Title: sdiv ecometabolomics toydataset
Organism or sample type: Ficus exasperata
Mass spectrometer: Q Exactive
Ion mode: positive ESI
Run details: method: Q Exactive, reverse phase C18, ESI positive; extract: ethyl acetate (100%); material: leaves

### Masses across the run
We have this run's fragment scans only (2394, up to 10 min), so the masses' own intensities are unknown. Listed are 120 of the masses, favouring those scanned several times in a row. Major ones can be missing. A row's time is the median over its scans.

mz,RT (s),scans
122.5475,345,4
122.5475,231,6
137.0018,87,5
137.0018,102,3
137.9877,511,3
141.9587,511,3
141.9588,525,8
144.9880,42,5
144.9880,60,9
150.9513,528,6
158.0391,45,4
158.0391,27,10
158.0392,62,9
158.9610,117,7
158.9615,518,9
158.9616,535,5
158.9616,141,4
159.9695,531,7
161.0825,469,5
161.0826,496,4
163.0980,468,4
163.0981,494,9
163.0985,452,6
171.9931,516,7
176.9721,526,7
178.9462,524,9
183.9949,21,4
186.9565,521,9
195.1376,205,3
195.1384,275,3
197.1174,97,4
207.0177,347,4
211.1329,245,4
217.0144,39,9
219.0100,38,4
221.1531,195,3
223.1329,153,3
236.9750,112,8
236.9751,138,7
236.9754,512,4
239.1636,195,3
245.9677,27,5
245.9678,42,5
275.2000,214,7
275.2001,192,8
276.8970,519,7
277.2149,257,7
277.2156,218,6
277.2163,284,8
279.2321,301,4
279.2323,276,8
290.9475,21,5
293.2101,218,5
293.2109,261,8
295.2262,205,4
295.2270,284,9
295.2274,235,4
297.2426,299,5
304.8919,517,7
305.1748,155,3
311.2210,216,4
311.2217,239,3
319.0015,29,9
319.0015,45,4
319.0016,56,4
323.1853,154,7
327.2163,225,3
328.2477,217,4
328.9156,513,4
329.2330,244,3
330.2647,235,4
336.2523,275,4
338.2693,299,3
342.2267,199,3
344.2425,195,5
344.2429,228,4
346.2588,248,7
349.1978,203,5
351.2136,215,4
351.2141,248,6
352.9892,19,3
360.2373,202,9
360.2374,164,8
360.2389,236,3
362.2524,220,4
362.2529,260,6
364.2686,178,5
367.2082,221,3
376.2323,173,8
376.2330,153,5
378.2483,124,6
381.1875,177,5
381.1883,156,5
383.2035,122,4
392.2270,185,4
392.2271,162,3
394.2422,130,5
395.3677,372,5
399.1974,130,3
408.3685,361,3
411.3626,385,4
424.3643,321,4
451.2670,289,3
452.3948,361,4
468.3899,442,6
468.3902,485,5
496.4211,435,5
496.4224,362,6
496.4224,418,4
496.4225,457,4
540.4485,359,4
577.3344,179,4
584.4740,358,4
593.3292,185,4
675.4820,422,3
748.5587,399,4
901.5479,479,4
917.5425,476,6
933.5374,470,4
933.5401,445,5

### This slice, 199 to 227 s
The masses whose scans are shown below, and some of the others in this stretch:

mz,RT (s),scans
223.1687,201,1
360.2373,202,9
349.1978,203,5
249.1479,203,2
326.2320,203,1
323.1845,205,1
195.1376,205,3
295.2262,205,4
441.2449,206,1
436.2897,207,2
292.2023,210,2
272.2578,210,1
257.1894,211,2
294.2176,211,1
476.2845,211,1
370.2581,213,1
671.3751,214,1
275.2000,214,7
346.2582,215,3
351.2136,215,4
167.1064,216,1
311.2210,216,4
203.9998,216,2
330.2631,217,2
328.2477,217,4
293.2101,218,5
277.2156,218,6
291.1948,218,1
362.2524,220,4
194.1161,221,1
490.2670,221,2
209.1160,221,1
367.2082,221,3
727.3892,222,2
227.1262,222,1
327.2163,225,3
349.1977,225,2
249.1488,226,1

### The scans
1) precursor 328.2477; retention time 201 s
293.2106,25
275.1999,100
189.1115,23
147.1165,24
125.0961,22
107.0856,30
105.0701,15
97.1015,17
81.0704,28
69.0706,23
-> C18H34NO4+; most likely C18H30O4 as [M+NH4]+. No structure assigned. Confidence 0.96.
Fragment ions: m/z 293.2106 C18H29O3+; m/z 275.1999 C18H27O2+; m/z 189.1115 C9H17O4+; m/z 147.1165 C11H15+; m/z 125.0961 C8H13O+; m/z 107.0856 C8H11+; m/z 105.0701 C8H9+; m/z 97.1015 C7H13+; m/z 81.0704 C6H9+; m/z 69.0706 C5H9+

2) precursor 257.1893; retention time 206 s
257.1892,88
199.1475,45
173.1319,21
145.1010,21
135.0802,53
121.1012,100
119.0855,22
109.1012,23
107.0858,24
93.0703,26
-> Composition C18H25O+; not identified further. Confidence 1.00. Class: Prenol lipids.
Fragment ions: m/z 257.1892 C18H25O+ precursor; m/z 199.1475 C15H19+; m/z 173.1319 C13H17+; m/z 145.1010 C11H13+; m/z 135.0802 C9H11O+; m/z 121.1012 C9H13+; m/z 119.0855 C9H11+; m/z 109.1012 C8H13+; m/z 107.0858 C8H11+; m/z 93.0703 C7H9+

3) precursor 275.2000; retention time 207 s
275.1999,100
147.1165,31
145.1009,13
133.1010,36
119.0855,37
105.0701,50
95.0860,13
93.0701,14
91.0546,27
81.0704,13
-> Elutes with scan 1, and the two masses fit one molecule, C18H30O4, as [M+NH4]+ there and [M+H-2H2O]+ here. The ion is then C18H27O2+.
Fragment ions: m/z 275.1999 C18H27O2+ precursor; m/z 147.1165 C11H15+; m/z 145.1009 C11H13+; m/z 133.1010 C10H13+; m/z 119.0855 C9H11+; m/z 105.0701 C8H9+; m/z 95.0860 C7H11+; m/z 93.0701 C7H9+; m/z 91.0546 C7H7+; m/z 81.0704 C6H9+

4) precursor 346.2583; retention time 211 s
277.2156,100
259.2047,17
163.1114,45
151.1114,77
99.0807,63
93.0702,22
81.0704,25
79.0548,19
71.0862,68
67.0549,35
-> Composition C18H36NO5+; not identified further. This ion alone may not settle the call. Confidence 0.94.
Fragment ions: m/z 163.1114 C11H15O+; m/z 151.1114 C10H15O+; m/z 99.0807 C6H11O+; m/z 93.0702 C7H9+; m/z 81.0704 C6H9+; m/z 79.0548 C6H7+; m/z 71.0862 C5H11+; m/z 67.0549 C5H7+

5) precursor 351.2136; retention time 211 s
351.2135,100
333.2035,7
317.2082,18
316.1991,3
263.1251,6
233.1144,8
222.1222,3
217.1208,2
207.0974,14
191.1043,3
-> C18H32NaO5+; most likely C18H32O5 as [M+Na]+. No structure assigned. Confidence 0.89.
Fragment ions: m/z 351.2135 C18H32NaO5+ precursor; m/z 333.2035 C18H30NaO4+; m/z 263.1251 C13H20NaO4+; m/z 233.1144 C12H18NaO3+; m/z 217.1208 C12H18NaO2+; m/z 207.0974 C10H16NaO3+; m/z 191.1043 C10H16NaO2+

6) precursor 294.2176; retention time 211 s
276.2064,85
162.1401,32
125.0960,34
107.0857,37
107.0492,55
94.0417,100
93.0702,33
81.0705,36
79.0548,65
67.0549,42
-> Losses from the precursor: H2O to 276.2064. Formula candidates: C16H28N3O2+, score 0.89. The first would be C16H27N3O2 as [M+H]+. Assuming C16H28N3O2+: fragments: 276.2064 C16H26N3O+, 125.0960 C8H13O+, 107.0857 C8H11+, 107.0492 C7H7O+, 93.0702 C7H9+, 81.0705 C6H9+, 79.0548 C6H7+, 67.0549 C5H7+. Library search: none.

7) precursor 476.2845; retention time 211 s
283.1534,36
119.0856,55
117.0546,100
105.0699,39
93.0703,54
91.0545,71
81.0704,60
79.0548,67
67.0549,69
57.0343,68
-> Formula C23H38O9 ([M+NH4]+), rings plus double bonds: 5. No structure assigned.
Fragment ions: m/z 283.1534 C15H23O5+; m/z 119.0856 C9H11+; m/z 117.0546 C5H9O3+; m/z 105.0699 C8H9+; m/z 93.0703 C7H9+; m/z 91.0545 C7H7+; m/z 81.0704 C6H9+; m/z 79.0548 C6H7+; m/z 67.0549 C5H7+; m/z 57.0343 C3H5O+

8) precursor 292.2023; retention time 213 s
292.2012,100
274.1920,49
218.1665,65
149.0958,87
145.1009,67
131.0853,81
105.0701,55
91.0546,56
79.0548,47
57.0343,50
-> Ion formula probably C18H27O3+. What was isolated is the M+1 isotope of that ion. Confidence 0.72.

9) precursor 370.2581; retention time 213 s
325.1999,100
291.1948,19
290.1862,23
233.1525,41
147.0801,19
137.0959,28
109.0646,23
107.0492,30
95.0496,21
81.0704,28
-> Composition C20H36NO5+; not identified further. Confidence 0.99.
Fragment ions: m/z 325.1999 C18H29O5+; m/z 291.1948 C18H27O3+; m/z 147.0801 C10H11O+; m/z 137.0959 C9H13O+; m/z 109.0646 C7H9O+; m/z 107.0492 C7H7O+; m/z 95.0496 C6H7O+; m/z 81.0704 C6H9+

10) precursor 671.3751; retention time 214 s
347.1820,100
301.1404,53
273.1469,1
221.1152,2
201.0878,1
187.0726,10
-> Ion formula probably C36H56NaO10+. Confidence 0.78.
Fragment ions: m/z 301.1404 C16H22NaO4+; m/z 187.0726 C10H12NaO2+

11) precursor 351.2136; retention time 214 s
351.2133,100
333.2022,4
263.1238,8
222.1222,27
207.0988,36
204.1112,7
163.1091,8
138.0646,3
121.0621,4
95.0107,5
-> C18H32NaO5+; most likely C18H32O5 as [M+Na]+. No structure assigned. Confidence 0.92.
Fragment ions: m/z 351.2133 C18H32NaO5+ precursor; m/z 333.2022 C18H30NaO4+; m/z 263.1238 C13H20NaO4+; m/z 207.0988 C10H16NaO3+; m/z 163.1091 C9H16NaO+; m/z 121.0621 C6H10NaO+; m/z 95.0107 C3H4NaO2+

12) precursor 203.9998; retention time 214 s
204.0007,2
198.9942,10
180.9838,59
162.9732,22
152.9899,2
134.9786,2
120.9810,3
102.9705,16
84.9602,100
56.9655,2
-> Likely inorganic or metal-containing ion. Confidence 0.80.

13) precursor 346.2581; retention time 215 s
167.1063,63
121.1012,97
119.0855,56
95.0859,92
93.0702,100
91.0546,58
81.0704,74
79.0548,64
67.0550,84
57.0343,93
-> Comes out with scan 5, and together they fit one molecule, C18H32O5, as [M+Na]+ there and [M+NH4]+ here. That would make the ion C18H36NO5+.
Fragment ions: m/z 167.1063 C10H15O2+; m/z 121.1012 C9H13+; m/z 119.0855 C9H11+; m/z 95.0859 C7H11+; m/z 93.0702 C7H9+; m/z 91.0546 C7H7+; m/z 81.0704 C6H9+; m/z 79.0548 C6H7+; m/z 67.0550 C5H7+; m/z 57.0343 C3H5O+

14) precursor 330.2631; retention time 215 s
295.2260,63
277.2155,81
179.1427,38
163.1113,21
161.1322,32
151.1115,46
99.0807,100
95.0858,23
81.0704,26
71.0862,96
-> C18H36NO4+; most likely C18H32O4 as [M+NH4]+. No structure assigned. Confidence 0.98.
Fragment ions: m/z 295.2260 C18H31O3+; m/z 277.2155 C18H29O2+; m/z 179.1427 C12H19O+; m/z 163.1113 C11H15O+; m/z 161.1322 C12H17+; m/z 151.1115 C10H15O+; m/z 99.0807 C6H11O+; m/z 95.0858 C7H11+; m/z 81.0704 C6H9+; m/z 71.0862 C5H11+

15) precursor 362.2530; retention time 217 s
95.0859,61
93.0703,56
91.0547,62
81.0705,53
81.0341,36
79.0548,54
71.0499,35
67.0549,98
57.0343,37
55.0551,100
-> C18H36NO6+; most likely C18H32O6 as [M+NH4]+. No structure assigned. Confidence 0.79.
Fragment ions: m/z 95.0859 C7H11+; m/z 93.0703 C7H9+; m/z 91.0547 C7H7+; m/z 81.0705 C6H9+; m/z 81.0341 C5H5O+; m/z 79.0548 C6H7+; m/z 71.0499 C4H7O+; m/z 67.0549 C5H7+; m/z 57.0343 C3H5O+; m/z 55.0551 C4H7+

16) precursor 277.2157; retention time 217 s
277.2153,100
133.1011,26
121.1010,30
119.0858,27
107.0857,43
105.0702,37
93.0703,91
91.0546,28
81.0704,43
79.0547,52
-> Comes out with scan 14, and together they fit one molecule, C18H32O4, as [M+NH4]+ there and [M+H-2H2O]+ here. The ion is then C18H29O2+.
Fragment ions: m/z 277.2153 C18H29O2+ precursor; m/z 133.1011 C10H13+; m/z 121.1010 C9H13+; m/z 119.0858 C9H11+; m/z 107.0857 C8H11+; m/z 105.0702 C8H9+; m/z 93.0703 C7H9+; m/z 91.0546 C7H7+; m/z 81.0704 C6H9+; m/z 79.0547 C6H7+

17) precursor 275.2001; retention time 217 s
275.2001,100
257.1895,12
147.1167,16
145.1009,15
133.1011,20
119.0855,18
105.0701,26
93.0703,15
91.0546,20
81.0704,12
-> This mass peaks at the same time as that of scan 1, and together they fit one molecule, C18H30O4, as [M+NH4]+ there and [M+H-2H2O]+ here. The ion is then C18H27O2+.
Fragment ions: m/z 275.2001 C18H27O2+ precursor; m/z 257.1895 C18H25O+; m/z 147.1167 C11H15+; m/z 145.1009 C11H13+; m/z 133.1011 C10H13+; m/z 119.0855 C9H11+; m/z 105.0701 C8H9+; m/z 93.0703 C7H9+; m/z 91.0546 C7H7+; m/z 81.0704 C6H9+

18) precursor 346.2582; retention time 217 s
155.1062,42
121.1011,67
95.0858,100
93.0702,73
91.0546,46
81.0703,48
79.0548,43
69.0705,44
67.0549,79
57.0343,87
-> Elutes with scan 5, and together they fit one molecule, C18H32O5, as [M+Na]+ there and [M+NH4]+ here. So this ion is probably C18H36NO5+.
Fragment ions: m/z 155.1062 C9H15O2+; m/z 121.1011 C9H13+; m/z 95.0858 C7H11+; m/z 93.0702 C7H9+; m/z 91.0546 C7H7+; m/z 81.0703 C6H9+; m/z 79.0548 C6H7+; m/z 69.0705 C5H9+; m/z 67.0549 C5H7+; m/z 57.0343 C3H5O+

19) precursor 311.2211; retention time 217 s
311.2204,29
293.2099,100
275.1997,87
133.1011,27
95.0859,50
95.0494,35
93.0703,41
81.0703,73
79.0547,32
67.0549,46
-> This mass peaks at the same time as that of scan 1, and together they fit one molecule, C18H30O4, as [M+NH4]+ there and [M+H]+ here. So this ion is probably C18H31O4+.
Fragment ions: m/z 311.2204 C18H31O4+ precursor; m/z 293.2099 C18H29O3+; m/z 275.1997 C18H27O2+; m/z 133.1011 C10H13+; m/z 95.0859 C7H11+; m/z 95.0494 C6H7O+; m/z 93.0703 C7H9+; m/z 81.0703 C6H9+; m/z 79.0547 C6H7+; m/z 67.0549 C5H7+

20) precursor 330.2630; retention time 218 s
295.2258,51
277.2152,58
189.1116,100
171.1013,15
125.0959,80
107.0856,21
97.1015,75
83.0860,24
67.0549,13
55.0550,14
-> C18H36NO4+; most likely C18H32O4 as [M+NH4]+. No structure assigned. This scan alone may not settle the call. Confidence 0.90.
Fragment ions: m/z 295.2258 C18H31O3+; m/z 277.2152 C18H29O2+; m/z 189.1116 C9H17O4+; m/z 171.1013 C9H15O3+; m/z 125.0959 C8H13O+; m/z 107.0856 C8H11+; m/z 97.1015 C7H13+; m/z 83.0860 C6H11+; m/z 67.0549 C5H7+; m/z 55.0550 C4H7+

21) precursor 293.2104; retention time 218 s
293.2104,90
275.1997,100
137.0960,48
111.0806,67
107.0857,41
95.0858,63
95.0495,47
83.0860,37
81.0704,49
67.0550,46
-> This mass peaks at the same time as that of scan 1, and together they fit one molecule, C18H30O4, as [M+NH4]+ there and [M+H-H2O]+ here. So this ion is probably C18H29O3+.
Fragment ions: m/z 293.2104 C18H29O3+ precursor; m/z 275.1997 C18H27O2+; m/z 137.0960 C9H13O+; m/z 111.0806 C7H11O+; m/z 107.0857 C8H11+; m/z 95.0858 C7H11+; m/z 95.0495 C6H7O+; m/z 83.0860 C6H11+; m/z 81.0704 C6H9+; m/z 67.0550 C5H7+

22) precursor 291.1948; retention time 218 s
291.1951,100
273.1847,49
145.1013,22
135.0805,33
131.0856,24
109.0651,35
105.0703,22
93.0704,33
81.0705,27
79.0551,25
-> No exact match. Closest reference: FA 18:3;O2 ([M+H-H2O]+ 293.2111), shifted by -2.0157 (-H2). Ion formula C18H27O3+. Treat the relationship as a lead only.
Fragment ions: m/z 291.1951 C18H27O3+ precursor; m/z 273.1847 C18H25O2+; m/z 145.1013 C11H13+; m/z 135.0805 C9H11O+; m/z 131.0856 C10H11+; m/z 109.0651 C7H9O+; m/z 105.0703 C8H9+; m/z 93.0704 C7H9+; m/z 81.0705 C6H9+; m/z 79.0551 C6H7+

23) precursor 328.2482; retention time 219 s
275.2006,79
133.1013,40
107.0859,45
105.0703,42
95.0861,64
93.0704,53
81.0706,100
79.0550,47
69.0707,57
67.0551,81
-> C18H34NO4+; most likely C18H30O4 as [M+NH4]+. No structure assigned. Confidence 0.89.
Fragment ions: m/z 275.2006 C18H27O2+; m/z 133.1013 C10H13+; m/z 107.0859 C8H11+; m/z 105.0703 C8H9+; m/z 95.0861 C7H11+; m/z 93.0704 C7H9+; m/z 81.0706 C6H9+; m/z 79.0550 C6H7+; m/z 69.0707 C5H9+; m/z 67.0551 C5H7+

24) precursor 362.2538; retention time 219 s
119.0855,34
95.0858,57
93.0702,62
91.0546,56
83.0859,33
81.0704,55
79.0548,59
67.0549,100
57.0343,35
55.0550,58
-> C18H36NO6+; most likely C18H32O6 as [M+NH4]+. No structure assigned. Confidence 0.79.
Fragment ions: m/z 119.0855 C9H11+; m/z 95.0858 C7H11+; m/z 93.0702 C7H9+; m/z 91.0546 C7H7+; m/z 83.0859 C6H11+; m/z 81.0704 C6H9+; m/z 79.0548 C6H7+; m/z 67.0549 C5H7+; m/z 57.0343 C3H5O+; m/z 55.0550 C4H7+

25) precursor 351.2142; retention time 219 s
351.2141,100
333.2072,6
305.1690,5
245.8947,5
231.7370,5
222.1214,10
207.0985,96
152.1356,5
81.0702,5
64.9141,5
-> C18H32NaO5+; most likely C18H32O5 as [M+Na]+. No structure assigned. Confidence 0.92.
Fragment ions: m/z 351.2141 C18H32NaO5+ precursor; m/z 333.2072 C18H30NaO4+; m/z 207.0985 C10H16NaO3+; m/z 81.0702 C6H9+

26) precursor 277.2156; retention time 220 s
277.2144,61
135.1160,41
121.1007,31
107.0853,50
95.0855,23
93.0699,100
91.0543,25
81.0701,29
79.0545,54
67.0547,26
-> Elutes with scan 14, and the two masses fit one molecule, C18H32O4, as [M+NH4]+ there and [M+H-2H2O]+ here. So this ion is probably C18H29O2+.
Fragment ions: m/z 277.2144 C18H29O2+ precursor; m/z 135.1160 C10H15+; m/z 121.1007 C9H13+; m/z 107.0853 C8H11+; m/z 95.0855 C7H11+; m/z 93.0699 C7H9+; m/z 91.0543 C7H7+; m/z 81.0701 C6H9+; m/z 79.0545 C6H7+; m/z 67.0547 C5H7+

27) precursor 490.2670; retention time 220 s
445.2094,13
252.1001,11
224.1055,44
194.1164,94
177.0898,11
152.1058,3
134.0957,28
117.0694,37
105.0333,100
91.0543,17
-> Ion formula probably C29H36N3O4+. Confidence 0.80.
Fragment ions: m/z 445.2094 C27H29N2O4+; m/z 194.1164 C11H16NO2+; m/z 134.0957 C9H12N+; m/z 117.0694 C9H9+; m/z 105.0333 C7H5O+; m/z 91.0543 C7H7+

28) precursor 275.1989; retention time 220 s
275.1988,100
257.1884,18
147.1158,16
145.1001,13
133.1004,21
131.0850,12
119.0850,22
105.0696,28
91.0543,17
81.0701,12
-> This mass peaks at the same time as that of scan 1, and together they fit one molecule, C18H30O4, as [M+NH4]+ there and [M+H-2H2O]+ here. So this ion is probably C18H27O2+.
Fragment ions: m/z 275.1988 C18H27O2+ precursor; m/z 257.1884 C18H25O+; m/z 147.1158 C11H15+; m/z 145.1001 C11H13+; m/z 133.1004 C10H13+; m/z 131.0850 C10H11+; m/z 119.0850 C9H11+; m/z 105.0696 C8H9+; m/z 91.0543 C7H7+; m/z 81.0701 C6H9+

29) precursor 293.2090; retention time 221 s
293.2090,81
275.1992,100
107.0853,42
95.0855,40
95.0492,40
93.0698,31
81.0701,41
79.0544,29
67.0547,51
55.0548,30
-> This mass peaks at the same time as that of scan 1, and the two masses fit one molecule, C18H30O4, as [M+NH4]+ there and [M+H-H2O]+ here. That would make the ion C18H29O3+.
Fragment ions: m/z 293.2090 C18H29O3+ precursor; m/z 275.1992 C18H27O2+; m/z 107.0853 C8H11+; m/z 95.0855 C7H11+; m/z 95.0492 C6H7O+; m/z 93.0698 C7H9+; m/z 81.0701 C6H9+; m/z 79.0544 C6H7+; m/z 67.0547 C5H7+; m/z 55.0548 C4H7+

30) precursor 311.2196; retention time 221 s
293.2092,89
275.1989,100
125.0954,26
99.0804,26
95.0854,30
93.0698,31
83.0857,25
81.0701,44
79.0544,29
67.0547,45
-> This mass peaks at the same time as that of scan 1, and the two masses fit one molecule, C18H30O4, as [M+NH4]+ there and [M+H]+ here. So this ion is probably C18H31O4+.
Fragment ions: m/z 293.2092 C18H29O3+; m/z 275.1989 C18H27O2+; m/z 125.0954 C8H13O+; m/z 99.0804 C6H11O+; m/z 95.0854 C7H11+; m/z 93.0698 C7H9+; m/z 83.0857 C6H11+; m/z 81.0701 C6H9+; m/z 79.0544 C6H7+; m/z 67.0547 C5H7+

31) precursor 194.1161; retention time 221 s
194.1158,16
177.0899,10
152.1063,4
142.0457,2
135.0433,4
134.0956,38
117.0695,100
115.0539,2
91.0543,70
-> C11H16NO2+; most likely C11H15NO2 as [M+H]+. No structure assigned. Confidence 0.96.
Fragment ions: m/z 194.1158 C11H16NO2+ precursor; m/z 177.0899 C11H13O2+; m/z 152.1063 C9H14NO+; m/z 135.0433 C8H7O2+; m/z 134.0956 C9H12N+; m/z 117.0695 C9H9+; m/z 91.0543 C7H7+
Candidates for C11H15NO2 [M+H]+, with the chance of each: (2-amino-3-phenylpropyl) acetate, CC(=O)OCC(N)Cc1ccccc1 (in silico) (0.14); none of these (0.86)

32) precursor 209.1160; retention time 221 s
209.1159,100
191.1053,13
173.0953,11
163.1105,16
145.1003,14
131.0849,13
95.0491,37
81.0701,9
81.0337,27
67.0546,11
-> Composition C12H17O3+; not identified further. Confidence 1.00.
Fragment ions: m/z 209.1159 C12H17O3+ precursor; m/z 191.1053 C12H15O2+; m/z 173.0953 C12H13O+; m/z 163.1105 C11H15O+; m/z 145.1003 C11H13+; m/z 131.0849 C10H11+; m/z 95.0491 C6H7O+; m/z 81.0701 C6H9+; m/z 81.0337 C5H5O+; m/z 67.0546 C5H7+

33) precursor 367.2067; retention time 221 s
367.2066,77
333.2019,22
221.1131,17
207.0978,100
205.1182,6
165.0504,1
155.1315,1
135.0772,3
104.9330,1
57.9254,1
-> Appears at about the same time as scan 15, and together they fit one molecule, C18H32O6, as [M+NH4]+ there and [M+Na]+ here. The ion is then C18H32NaO6+.
Fragment ions: m/z 367.2066 C18H32NaO6+ precursor; m/z 221.1131 C11H18NaO3+; m/z 207.0978 C10H16NaO3+; m/z 205.1182 C11H18NaO2+
Candidates for C18H32O6 [M+Na]+, with the chance of each: CCCCCC(OO)C1CC(C=CCCCCCCC(=O)O)OO1 (in silico) (0.14); none of these (0.86)

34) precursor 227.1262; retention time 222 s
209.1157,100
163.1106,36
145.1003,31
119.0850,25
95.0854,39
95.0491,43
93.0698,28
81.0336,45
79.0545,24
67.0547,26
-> C12H19O4+; most likely C12H18O4 as [M+H]+. No structure assigned. Confidence 0.84.
Fragment ions: m/z 209.1157 C12H17O3+; m/z 163.1106 C11H15O+; m/z 145.1003 C11H13+; m/z 119.0850 C9H11+; m/z 95.0854 C7H11+; m/z 95.0491 C6H7O+; m/z 93.0698 C7H9+; m/z 81.0336 C5H5O+; m/z 79.0545 C6H7+; m/z 67.0547 C5H7+

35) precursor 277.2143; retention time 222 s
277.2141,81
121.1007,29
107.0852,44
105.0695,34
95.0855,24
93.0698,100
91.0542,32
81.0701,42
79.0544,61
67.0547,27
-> Comes out with scan 14, and together they fit one molecule, C18H32O4, as [M+NH4]+ there and [M+H-2H2O]+ here. So this ion is probably C18H29O2+.
Fragment ions: m/z 277.2141 C18H29O2+ precursor; m/z 121.1007 C9H13+; m/z 107.0852 C8H11+; m/z 105.0695 C8H9+; m/z 95.0855 C7H11+; m/z 93.0698 C7H9+; m/z 91.0542 C7H7+; m/z 81.0701 C6H9+; m/z 79.0544 C6H7+; m/z 67.0547 C5H7+

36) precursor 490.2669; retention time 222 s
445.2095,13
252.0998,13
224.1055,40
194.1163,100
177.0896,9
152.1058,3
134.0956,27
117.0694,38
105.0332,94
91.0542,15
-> Ion formula probably C29H36N3O4+. Confidence 0.80.
Fragment ions: m/z 445.2095 C27H29N2O4+; m/z 194.1163 C11H16NO2+; m/z 134.0956 C9H12N+; m/z 117.0694 C9H9+; m/z 105.0332 C7H5O+; m/z 91.0542 C7H7+

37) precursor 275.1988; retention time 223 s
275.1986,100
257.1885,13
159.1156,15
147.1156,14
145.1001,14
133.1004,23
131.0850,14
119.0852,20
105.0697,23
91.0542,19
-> This mass peaks at the same time as that of scan 1, and the two masses fit one molecule, C18H30O4, as [M+NH4]+ there and [M+H-2H2O]+ here. So this ion is probably C18H27O2+.
Fragment ions: m/z 275.1986 C18H27O2+ precursor; m/z 257.1885 C18H25O+; m/z 159.1156 C12H15+; m/z 147.1156 C11H15+; m/z 145.1001 C11H13+; m/z 133.1004 C10H13+; m/z 131.0850 C10H11+; m/z 119.0852 C9H11+; m/z 105.0697 C8H9+; m/z 91.0542 C7H7+

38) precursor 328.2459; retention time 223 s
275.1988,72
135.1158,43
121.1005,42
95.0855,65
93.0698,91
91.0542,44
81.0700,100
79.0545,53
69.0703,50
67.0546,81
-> C18H34NO4+; most likely C18H30O4 as [M+NH4]+. No structure assigned. Confidence 0.91.
Fragment ions: m/z 275.1988 C18H27O2+; m/z 135.1158 C10H15+; m/z 121.1005 C9H13+; m/z 95.0855 C7H11+; m/z 93.0698 C7H9+; m/z 91.0542 C7H7+; m/z 81.0700 C6H9+; m/z 79.0545 C6H7+; m/z 69.0703 C5H9+; m/z 67.0546 C5H7+

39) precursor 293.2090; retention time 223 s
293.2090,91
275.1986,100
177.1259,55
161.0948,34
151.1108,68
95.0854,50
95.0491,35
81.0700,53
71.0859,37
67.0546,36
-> This mass peaks at the same time as that of scan 1, and the two masses fit one molecule, C18H30O4, as [M+NH4]+ there and [M+H-H2O]+ here. So this ion is probably C18H29O3+.
Fragment ions: m/z 293.2090 C18H29O3+ precursor; m/z 275.1986 C18H27O2+; m/z 177.1259 C12H17O+; m/z 161.0948 C11H13O+; m/z 151.1108 C10H15O+; m/z 95.0854 C7H11+; m/z 95.0491 C6H7O+; m/z 81.0700 C6H9+; m/z 71.0859 C5H11+; m/z 67.0546 C5H7+

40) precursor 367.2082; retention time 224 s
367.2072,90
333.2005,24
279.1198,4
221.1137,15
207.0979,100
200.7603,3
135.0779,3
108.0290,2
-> Comes out with scan 15, and together they fit one molecule, C18H32O6, as [M+NH4]+ there and [M+Na]+ here. The ion is then C18H32NaO6+.
Fragment ions: m/z 367.2072 C18H32NaO6+ precursor; m/z 221.1137 C11H18NaO3+; m/z 207.0979 C10H16NaO3+
Candidates for C18H32O6 [M+Na]+, with the chance of each: CCCCCC(OO)C1CC(C=CCCCCCCC(=O)O)OO1 (in silico) (0.14); none of these (0.86)

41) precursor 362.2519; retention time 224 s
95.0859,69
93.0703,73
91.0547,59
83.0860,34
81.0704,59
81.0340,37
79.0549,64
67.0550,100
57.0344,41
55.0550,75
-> C18H36NO6+; most likely C18H32O6 as [M+NH4]+. No structure assigned. Confidence 0.79.
Fragment ions: m/z 95.0859 C7H11+; m/z 93.0703 C7H9+; m/z 91.0547 C7H7+; m/z 83.0860 C6H11+; m/z 81.0704 C6H9+; m/z 81.0340 C5H5O+; m/z 79.0549 C6H7+; m/z 67.0550 C5H7+; m/z 57.0344 C3H5O+; m/z 55.0550 C4H7+

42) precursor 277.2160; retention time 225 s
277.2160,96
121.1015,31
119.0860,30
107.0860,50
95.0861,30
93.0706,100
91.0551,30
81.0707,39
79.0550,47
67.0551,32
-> Appears at about the same time as scan 14, and the two masses fit one molecule, C18H32O4, as [M+NH4]+ there and [M+H-2H2O]+ here. The ion is then C18H29O2+.
Fragment ions: m/z 277.2160 C18H29O2+ precursor; m/z 121.1015 C9H13+; m/z 119.0860 C9H11+; m/z 107.0860 C8H11+; m/z 95.0861 C7H11+; m/z 93.0706 C7H9+; m/z 91.0551 C7H7+; m/z 81.0707 C6H9+; m/z 79.0550 C6H7+; m/z 67.0551 C5H7+

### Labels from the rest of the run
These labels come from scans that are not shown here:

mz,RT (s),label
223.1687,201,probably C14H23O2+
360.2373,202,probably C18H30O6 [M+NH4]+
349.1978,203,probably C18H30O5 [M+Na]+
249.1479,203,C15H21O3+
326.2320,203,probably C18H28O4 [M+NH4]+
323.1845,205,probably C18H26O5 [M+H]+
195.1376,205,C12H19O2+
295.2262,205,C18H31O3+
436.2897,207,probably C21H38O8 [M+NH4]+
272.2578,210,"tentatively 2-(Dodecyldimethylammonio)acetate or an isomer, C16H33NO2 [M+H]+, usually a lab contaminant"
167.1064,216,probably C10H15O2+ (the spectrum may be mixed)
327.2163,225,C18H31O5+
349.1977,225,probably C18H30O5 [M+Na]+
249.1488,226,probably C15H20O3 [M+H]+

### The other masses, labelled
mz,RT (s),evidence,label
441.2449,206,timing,probably [M+Na]+ of the molecule that gives 436.2897 (C21H38O8)
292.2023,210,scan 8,perhaps an isotope peak of C18H27O3+
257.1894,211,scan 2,C18H25O+
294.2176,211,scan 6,unlabelled
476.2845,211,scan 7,probably C23H38O9 [M+NH4]+
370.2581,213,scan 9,C20H36NO5+
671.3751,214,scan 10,tentatively C36H56NaO10+
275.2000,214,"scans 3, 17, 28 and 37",C18H27O2+
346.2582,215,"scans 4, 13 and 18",probably C18H32O5 [M+NH4]+
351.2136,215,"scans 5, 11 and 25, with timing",probably [M+Na]+ of the molecule that gives 346.2582 (C18H32O5)
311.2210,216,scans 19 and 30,C18H31O4+
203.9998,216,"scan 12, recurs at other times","probably an inorganic or metal-containing ion (perhaps background, or a peak's tail)"
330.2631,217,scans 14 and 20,probably C18H32O4 [M+NH4]+
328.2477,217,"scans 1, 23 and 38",probably C18H30O4 [M+NH4]+
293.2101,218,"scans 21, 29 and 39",C18H29O3+
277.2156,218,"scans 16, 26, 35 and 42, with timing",probably [M+H-2H2O]+ of the molecule that gives 330.2631 (C18H32O4)
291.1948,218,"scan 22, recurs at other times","C18H27O3+ (perhaps background, or a peak's tail)"
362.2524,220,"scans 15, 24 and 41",probably C18H32O6 [M+NH4]+
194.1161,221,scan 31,probably C11H15NO2 [M+H]+
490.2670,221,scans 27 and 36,tentatively C29H36N3O4+
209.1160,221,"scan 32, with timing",probably [M+H-H2O]+ of the molecule that gives 227.1262 (C12H18O4)
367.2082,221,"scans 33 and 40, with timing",probably [M+Na]+ of the molecule that gives 362.2524 (C18H32O6)
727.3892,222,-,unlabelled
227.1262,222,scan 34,probably C12H18O4 [M+H]+

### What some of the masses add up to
- At 207 s, 2 masses probably come from one molecule, C21H38O8: 436.2897 [M+NH4]+ and 441.2449 [M+Na]+.
- At 215 s, 2 masses probably come from one molecule, C18H32O5: 346.2582 [M+NH4]+ and 351.2136 [M+Na]+.
- At 217 s, 2 masses probably come from one molecule, C18H32O4: 330.2631 [M+NH4]+ and 277.2156 [M+H-2H2O]+.
- At 220 s, 2 masses probably come from one molecule, C18H32O6: 362.2524 [M+NH4]+ and 367.2082 [M+Na]+.
- At 222 s, 2 masses probably come from one molecule, C12H18O4: 227.1262 [M+H]+ and 209.1160 [M+H-H2O]+.